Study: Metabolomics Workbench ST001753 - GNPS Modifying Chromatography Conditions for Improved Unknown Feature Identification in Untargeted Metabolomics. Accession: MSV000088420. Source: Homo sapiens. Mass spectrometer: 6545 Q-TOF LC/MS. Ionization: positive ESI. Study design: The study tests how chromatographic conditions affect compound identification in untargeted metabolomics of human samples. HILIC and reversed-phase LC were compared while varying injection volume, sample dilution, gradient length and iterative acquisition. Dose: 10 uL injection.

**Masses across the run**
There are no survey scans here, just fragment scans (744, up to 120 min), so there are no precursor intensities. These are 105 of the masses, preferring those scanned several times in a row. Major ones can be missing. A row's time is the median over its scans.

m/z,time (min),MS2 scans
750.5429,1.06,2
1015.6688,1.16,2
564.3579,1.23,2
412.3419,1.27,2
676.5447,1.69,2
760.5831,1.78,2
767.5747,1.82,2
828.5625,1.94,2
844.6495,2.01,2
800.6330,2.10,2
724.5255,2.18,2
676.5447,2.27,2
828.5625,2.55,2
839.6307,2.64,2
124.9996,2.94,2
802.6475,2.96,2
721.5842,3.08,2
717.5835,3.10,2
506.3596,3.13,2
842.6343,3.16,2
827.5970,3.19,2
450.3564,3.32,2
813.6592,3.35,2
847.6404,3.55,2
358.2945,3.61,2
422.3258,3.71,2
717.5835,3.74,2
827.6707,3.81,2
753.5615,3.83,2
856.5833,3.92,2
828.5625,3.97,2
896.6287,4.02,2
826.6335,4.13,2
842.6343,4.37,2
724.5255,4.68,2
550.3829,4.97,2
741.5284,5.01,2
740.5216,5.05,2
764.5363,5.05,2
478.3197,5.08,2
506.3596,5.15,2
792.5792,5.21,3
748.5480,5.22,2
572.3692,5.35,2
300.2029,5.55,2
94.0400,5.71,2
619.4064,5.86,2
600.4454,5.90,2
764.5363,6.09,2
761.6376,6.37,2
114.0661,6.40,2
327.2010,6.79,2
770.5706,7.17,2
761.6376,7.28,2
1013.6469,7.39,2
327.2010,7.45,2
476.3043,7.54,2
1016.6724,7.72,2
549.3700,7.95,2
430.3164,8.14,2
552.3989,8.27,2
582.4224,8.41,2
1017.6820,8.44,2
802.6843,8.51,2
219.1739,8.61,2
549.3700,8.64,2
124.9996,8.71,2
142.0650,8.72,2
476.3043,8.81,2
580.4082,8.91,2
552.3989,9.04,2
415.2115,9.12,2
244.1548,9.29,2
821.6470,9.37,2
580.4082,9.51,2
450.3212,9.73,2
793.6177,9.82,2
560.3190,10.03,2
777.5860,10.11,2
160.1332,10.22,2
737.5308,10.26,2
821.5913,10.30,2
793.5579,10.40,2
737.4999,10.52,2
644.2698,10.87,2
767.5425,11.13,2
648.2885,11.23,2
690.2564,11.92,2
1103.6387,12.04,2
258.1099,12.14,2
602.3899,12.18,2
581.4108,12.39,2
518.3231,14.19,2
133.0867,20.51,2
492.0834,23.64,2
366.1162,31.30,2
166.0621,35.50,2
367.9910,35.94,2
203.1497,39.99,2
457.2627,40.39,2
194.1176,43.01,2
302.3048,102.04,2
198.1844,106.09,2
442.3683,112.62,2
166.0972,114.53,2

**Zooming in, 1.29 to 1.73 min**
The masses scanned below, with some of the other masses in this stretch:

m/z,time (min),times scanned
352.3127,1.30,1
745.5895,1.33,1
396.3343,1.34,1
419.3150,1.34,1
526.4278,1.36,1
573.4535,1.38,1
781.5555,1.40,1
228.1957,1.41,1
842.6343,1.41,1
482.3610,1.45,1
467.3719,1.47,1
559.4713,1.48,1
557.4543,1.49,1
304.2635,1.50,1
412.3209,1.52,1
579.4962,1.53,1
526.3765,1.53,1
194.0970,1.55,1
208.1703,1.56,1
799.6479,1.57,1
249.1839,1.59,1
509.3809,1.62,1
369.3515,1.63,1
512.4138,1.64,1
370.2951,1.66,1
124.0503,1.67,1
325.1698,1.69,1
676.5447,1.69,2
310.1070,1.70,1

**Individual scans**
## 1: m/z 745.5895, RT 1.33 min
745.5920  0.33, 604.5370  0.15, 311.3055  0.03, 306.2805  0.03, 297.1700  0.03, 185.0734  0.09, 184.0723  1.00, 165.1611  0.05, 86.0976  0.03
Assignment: Ion C41H82N2O7P+, likely [M+H]+ of C41H81N2O7P; structure open. (p = 0.78)

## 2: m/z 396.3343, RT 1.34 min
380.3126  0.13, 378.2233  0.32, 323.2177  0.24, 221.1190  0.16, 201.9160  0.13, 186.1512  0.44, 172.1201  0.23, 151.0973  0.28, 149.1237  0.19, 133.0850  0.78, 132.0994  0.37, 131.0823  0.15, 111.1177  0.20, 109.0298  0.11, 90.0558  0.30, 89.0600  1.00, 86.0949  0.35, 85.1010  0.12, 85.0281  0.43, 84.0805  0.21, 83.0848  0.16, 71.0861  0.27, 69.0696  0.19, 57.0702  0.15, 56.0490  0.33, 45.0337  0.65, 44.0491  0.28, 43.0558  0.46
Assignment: By mass alone: 90.0558 C3H8NO2+, 89.0600 C4H9O2+, 85.0281 C4H5O2+, 56.0490 C3H6N+, 45.0337 C2H5O+. Often a marker: 89.0600 (polyethylene glycol unit); isomers are possible.

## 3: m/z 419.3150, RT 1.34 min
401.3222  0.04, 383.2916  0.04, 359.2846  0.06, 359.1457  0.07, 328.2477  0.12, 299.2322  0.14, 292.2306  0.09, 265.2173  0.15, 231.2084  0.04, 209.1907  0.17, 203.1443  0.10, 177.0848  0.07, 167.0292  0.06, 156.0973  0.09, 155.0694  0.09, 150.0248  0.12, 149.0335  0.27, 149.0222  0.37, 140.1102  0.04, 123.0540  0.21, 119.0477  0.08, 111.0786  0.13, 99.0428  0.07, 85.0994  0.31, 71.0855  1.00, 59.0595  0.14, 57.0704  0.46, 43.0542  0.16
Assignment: Ion C26H43O4+, likely [M+H]+ of C26H42O4; structure open. (p = 0.90). Likely class: Benzene and substituted derivatives.
Ranked candidates for C26H42O4 [M+H]+:
- Diisononyl phthalate, CC(C)CCCCCCOC(=O)c1ccccc1C(=O)OCCCCCCC(C)C (0.13)
- Bis(3,5,5-trimethylhexyl) phthalate, CC(CCOC(=O)c1ccccc1C(=O)OCCC(C)CC(C)(C)C)CC(C)(C)C (0.12)
- bis(4,6-dimethylheptyl) benzene-1,2-dicarboxylate, CC(C)CC(C)CCCOC(=O)c1ccccc1C(=O)OCCCC(C)CC(C)C (0.07)
- bis(4,5,5-trimethylhexyl) benzene-1,2-dicarboxylate, CC(CCCOC(=O)c1ccccc1C(=O)OCCCC(C)C(C)(C)C)C(C)(C)C (0.07)
- CC(C)CCCCCCOC(=O)c1ccccc1C(=O)OCCC(C)CC(C)(C)C (0.05)
- other (0.56)

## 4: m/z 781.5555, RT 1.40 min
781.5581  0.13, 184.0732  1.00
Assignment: Likely the lipid PC 36:5 (C44H78NO8P, [M+H]+). The selected precursor is its M+1 isotope peak. (p = 0.87)

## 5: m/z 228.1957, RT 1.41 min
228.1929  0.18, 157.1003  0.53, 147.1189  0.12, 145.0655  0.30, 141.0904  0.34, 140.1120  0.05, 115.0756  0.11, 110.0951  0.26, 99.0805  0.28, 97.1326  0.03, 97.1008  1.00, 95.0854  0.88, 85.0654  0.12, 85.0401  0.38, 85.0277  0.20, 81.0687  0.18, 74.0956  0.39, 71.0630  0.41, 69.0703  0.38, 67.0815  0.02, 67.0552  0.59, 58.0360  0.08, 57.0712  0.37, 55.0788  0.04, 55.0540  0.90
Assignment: Ion C13H26NO2+, likely [M+H]+ of C13H25NO2; structure open. (p = 0.94)

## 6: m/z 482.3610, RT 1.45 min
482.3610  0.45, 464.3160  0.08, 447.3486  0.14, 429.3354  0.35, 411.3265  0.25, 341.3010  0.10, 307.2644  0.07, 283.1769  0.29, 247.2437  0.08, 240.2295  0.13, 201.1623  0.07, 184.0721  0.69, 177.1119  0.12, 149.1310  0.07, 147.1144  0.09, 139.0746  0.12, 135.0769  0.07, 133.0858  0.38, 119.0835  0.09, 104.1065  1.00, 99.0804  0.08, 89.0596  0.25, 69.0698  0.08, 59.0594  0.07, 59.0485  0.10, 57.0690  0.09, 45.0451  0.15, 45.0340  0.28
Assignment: By mass alone: 104.1065 C5H14NO+, 89.0596 C4H9O2+, 59.0485 C3H7O+, 57.0690 C4H9+, 45.0340 C2H5O+. Often a marker: 104.1065 (choline), 89.0596 (polyethylene glycol unit); isomers are possible.

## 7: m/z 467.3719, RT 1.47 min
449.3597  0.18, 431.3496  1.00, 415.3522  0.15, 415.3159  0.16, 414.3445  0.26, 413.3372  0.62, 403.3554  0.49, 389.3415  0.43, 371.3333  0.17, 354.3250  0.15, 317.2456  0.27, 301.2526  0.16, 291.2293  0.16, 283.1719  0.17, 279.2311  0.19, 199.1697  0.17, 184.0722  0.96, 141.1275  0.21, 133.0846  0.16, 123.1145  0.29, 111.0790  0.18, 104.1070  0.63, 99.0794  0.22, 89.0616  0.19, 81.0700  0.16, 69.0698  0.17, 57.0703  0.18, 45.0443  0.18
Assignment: Precursor loses H2O to 449.3597, 2 H2O to 431.3496, 3 H2O to 413.3372, CH2O2 + H2O to 403.3554. By mass alone: 104.1070 C5H14NO+, 81.0700 C6H9+, 69.0698 C5H9+, 57.0703 C4H9+. Often a marker: 104.1070 (choline); isomers are possible.

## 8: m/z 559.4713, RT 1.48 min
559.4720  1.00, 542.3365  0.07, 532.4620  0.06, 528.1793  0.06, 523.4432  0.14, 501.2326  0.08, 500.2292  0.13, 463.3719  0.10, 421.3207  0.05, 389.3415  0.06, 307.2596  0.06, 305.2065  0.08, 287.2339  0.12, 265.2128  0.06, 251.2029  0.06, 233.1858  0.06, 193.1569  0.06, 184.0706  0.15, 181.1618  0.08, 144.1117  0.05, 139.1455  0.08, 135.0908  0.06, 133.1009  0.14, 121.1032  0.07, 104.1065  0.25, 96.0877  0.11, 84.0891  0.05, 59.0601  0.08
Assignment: Precursor loses HCN to 532.4620. By mass alone: 144.1117 C6H14N3O+, 133.1009 C10H13+, 104.1065 C5H14NO+, 59.0601 C2H7N2+. Often a marker: 104.1065 (choline); isomers are possible.

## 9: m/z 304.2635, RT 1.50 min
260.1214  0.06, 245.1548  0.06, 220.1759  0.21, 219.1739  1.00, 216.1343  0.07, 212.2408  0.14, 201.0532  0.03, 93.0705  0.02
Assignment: The ion is C20H34NO+. (p = 0.90)

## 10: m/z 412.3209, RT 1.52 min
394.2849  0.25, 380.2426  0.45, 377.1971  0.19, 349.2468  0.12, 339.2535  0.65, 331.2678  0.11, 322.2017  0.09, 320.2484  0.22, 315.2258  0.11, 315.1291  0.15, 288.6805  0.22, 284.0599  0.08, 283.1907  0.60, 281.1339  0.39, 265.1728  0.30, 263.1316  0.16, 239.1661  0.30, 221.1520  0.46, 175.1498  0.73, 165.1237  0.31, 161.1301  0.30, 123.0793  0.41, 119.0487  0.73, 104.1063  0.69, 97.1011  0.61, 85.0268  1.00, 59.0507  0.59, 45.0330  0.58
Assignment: By mass alone: 104.1063 C5H14NO+, 97.1011 C7H13+, 45.0330 C2H5O+. Often a marker: 104.1063 (choline); isomers are possible.

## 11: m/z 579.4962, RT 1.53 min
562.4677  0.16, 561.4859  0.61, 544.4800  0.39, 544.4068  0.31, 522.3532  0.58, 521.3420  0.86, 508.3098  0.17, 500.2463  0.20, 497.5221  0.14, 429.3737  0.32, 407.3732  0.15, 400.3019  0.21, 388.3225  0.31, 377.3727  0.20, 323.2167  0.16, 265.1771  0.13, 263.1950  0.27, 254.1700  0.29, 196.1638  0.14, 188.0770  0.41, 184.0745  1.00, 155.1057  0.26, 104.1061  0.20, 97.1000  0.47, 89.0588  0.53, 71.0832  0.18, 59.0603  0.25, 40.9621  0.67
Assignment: Precursor loses NH3 to 562.4677, H2O to 561.4859. By mass alone: 104.1061 C5H14NO+, 97.1000 C7H13+, 89.0588 C4H9O2+, 59.0603 C2H7N2+. Often a marker: 104.1061 (choline), 89.0588 (polyethylene glycol unit); isomers are possible.

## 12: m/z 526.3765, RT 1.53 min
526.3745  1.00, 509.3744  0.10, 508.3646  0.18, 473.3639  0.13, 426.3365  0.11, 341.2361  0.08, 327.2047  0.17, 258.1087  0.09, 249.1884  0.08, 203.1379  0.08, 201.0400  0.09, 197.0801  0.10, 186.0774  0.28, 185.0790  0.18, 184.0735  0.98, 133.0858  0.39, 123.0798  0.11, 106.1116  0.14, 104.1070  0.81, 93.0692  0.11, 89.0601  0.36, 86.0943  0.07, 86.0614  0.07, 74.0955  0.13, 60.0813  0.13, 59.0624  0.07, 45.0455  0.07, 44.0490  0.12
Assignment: Precursor loses H2O to 508.3646. By mass alone: 104.1070 C5H14NO+, 89.0601 C4H9O2+, 74.0955 C4H12N+, 60.0813 C3H10N+, 44.0490 C2H6N+. Often a marker: 104.1070 (choline), 89.0601 (polyethylene glycol unit); isomers are possible.

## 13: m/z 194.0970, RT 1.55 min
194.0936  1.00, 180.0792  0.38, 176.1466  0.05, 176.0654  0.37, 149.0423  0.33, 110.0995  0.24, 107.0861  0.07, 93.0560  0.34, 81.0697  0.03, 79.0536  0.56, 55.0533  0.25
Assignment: By mass alone: 55.0533 C4H7+.

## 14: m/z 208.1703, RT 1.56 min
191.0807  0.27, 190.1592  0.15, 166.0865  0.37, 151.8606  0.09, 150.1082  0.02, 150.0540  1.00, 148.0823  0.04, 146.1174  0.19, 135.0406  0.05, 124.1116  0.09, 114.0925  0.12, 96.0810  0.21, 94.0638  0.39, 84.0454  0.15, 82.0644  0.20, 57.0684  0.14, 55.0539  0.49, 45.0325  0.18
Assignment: Best ion formula, uncertain: C13H22NO+.

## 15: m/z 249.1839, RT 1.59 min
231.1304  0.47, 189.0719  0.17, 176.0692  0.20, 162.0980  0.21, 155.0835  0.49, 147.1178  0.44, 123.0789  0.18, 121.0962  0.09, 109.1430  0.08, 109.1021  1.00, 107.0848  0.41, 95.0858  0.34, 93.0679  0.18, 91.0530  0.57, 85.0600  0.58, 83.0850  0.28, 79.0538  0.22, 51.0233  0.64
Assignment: By mass alone: 147.1178 C11H15+, 109.1021 C8H13+, 95.0858 C7H11+, 83.0850 C6H11+, 51.0233 C4H3+.

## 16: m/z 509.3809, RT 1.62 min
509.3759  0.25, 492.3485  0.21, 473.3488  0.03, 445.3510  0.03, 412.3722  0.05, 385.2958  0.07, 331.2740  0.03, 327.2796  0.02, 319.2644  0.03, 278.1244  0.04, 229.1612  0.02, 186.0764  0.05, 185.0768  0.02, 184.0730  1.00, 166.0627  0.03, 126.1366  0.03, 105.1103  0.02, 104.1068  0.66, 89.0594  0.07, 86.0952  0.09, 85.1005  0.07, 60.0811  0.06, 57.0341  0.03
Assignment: By mass alone: 104.1068 C5H14NO+, 89.0594 C4H9O2+, 86.0952 C5H12N+, 85.1005 C6H13+, 60.0811 C3H10N+. Often a marker: 104.1068 (choline); isomers are possible.

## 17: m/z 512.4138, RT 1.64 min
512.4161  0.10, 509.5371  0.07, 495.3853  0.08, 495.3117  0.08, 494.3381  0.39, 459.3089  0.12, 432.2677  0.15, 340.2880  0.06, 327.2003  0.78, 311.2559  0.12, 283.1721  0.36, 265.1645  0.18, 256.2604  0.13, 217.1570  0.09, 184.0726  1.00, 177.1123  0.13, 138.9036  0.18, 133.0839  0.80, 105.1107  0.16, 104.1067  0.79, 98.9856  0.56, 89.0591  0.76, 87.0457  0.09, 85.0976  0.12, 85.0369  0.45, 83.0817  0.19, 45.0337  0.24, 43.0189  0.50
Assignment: By mass alone: 104.1067 C5H14NO+, 89.0591 C4H9O2+, 45.0337 C2H5O+, 43.0189 C2H3O+. Often a marker: 104.1067 (choline), 89.0591 (polyethylene glycol unit); isomers are possible.

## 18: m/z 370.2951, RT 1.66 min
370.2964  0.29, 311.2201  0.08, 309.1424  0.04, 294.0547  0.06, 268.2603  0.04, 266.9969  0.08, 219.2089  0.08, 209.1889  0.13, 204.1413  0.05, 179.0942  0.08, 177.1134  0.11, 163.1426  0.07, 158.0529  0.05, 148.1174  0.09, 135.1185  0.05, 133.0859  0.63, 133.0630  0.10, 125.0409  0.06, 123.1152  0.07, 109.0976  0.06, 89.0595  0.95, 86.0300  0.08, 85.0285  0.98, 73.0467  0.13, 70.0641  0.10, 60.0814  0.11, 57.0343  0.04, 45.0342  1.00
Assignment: CAR 14:1, C21H39NO4, [M+H]+; acylcarnitine by its class-specific fragments.

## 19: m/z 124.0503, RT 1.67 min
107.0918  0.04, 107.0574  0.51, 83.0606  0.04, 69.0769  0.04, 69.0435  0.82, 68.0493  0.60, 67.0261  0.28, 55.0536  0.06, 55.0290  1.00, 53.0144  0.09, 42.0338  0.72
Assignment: Ranked ion formulas (unconfirmed): C5H6N3O+, score 0.86. By mass alone: 69.0435 C3H5N2+, 68.0493 C4H6N+, 55.0290 C2H3N2+, 53.0144 C2HN2+, 42.0338 C2H4N+.

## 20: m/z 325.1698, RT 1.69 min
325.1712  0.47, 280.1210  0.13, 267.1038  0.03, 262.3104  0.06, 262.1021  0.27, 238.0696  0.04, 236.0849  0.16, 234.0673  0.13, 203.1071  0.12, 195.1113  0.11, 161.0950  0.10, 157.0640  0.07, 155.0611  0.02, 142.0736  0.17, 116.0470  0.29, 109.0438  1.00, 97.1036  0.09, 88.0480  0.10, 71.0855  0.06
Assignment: [M+H]+ of C20H21FN2O; probably Citalopram, CN(C)CCCC1(c2ccc(F)cc2)OCc2cc(C#N)ccc21 or a near isomer. (p = 0.88). Likely class: Benzene and substituted derivatives.
Ranked candidates for C20H21FN2O [M+H]+:
- Citalopram, CN(C)CCCC1(c2ccc(F)cc2)OCc2cc(C#N)ccc21 (0.39)
- CNCCCCC1(c2ccc(F)cc2)OCc2cc(C#N)ccc21 (in silico) (0.07)
- CCNCCCC1(c2ccc(F)cc2)OCc2cc(C#N)ccc21 (0.04)
- other (0.50)

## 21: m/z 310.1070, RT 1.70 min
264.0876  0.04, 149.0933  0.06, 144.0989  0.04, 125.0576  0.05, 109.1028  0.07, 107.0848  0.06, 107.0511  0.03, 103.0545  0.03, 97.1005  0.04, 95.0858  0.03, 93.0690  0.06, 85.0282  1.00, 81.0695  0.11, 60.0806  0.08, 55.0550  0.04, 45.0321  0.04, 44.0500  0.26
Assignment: Ranked ion formulas (unconfirmed): C10H20N3O6S+, score 0.09. By mass alone: 85.0282 C4H5O2+, 81.0695 C6H9+, 60.0806 C3H10N+, 44.0500 C2H6N+. Often a marker: 85.0282 (the acylcarnitine marker); isomers are possible.

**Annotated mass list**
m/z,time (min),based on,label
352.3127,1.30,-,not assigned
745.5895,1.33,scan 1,probably C41H81N2O7P [M+H]+
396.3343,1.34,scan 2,not assigned
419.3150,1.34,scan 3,probably C26H42O4 [M+H]+
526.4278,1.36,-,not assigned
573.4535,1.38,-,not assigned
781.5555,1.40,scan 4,perhaps an isotope peak of C44H79NO8P+
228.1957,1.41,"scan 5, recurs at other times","probably C13H25NO2 [M+H]+ (perhaps background, or a peak's tail)"
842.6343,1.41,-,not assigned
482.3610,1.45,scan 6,not assigned
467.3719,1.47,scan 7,not assigned
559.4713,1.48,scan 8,not assigned
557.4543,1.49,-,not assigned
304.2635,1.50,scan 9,C20H34NO+
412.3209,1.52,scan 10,not assigned
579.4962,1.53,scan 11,not assigned
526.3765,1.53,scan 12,not assigned
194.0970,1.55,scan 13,not assigned
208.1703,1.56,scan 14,tentatively C13H22NO+
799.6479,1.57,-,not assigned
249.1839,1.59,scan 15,not assigned
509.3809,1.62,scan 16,not assigned
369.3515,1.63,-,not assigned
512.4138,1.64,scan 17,not assigned
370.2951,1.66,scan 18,"CAR 14:1, C21H39NO4 [M+H]+"
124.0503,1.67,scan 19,not assigned
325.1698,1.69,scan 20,"likely Citalopram or an isomer, C20H21FN2O [M+H]+"
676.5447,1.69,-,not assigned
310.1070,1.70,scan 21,not assigned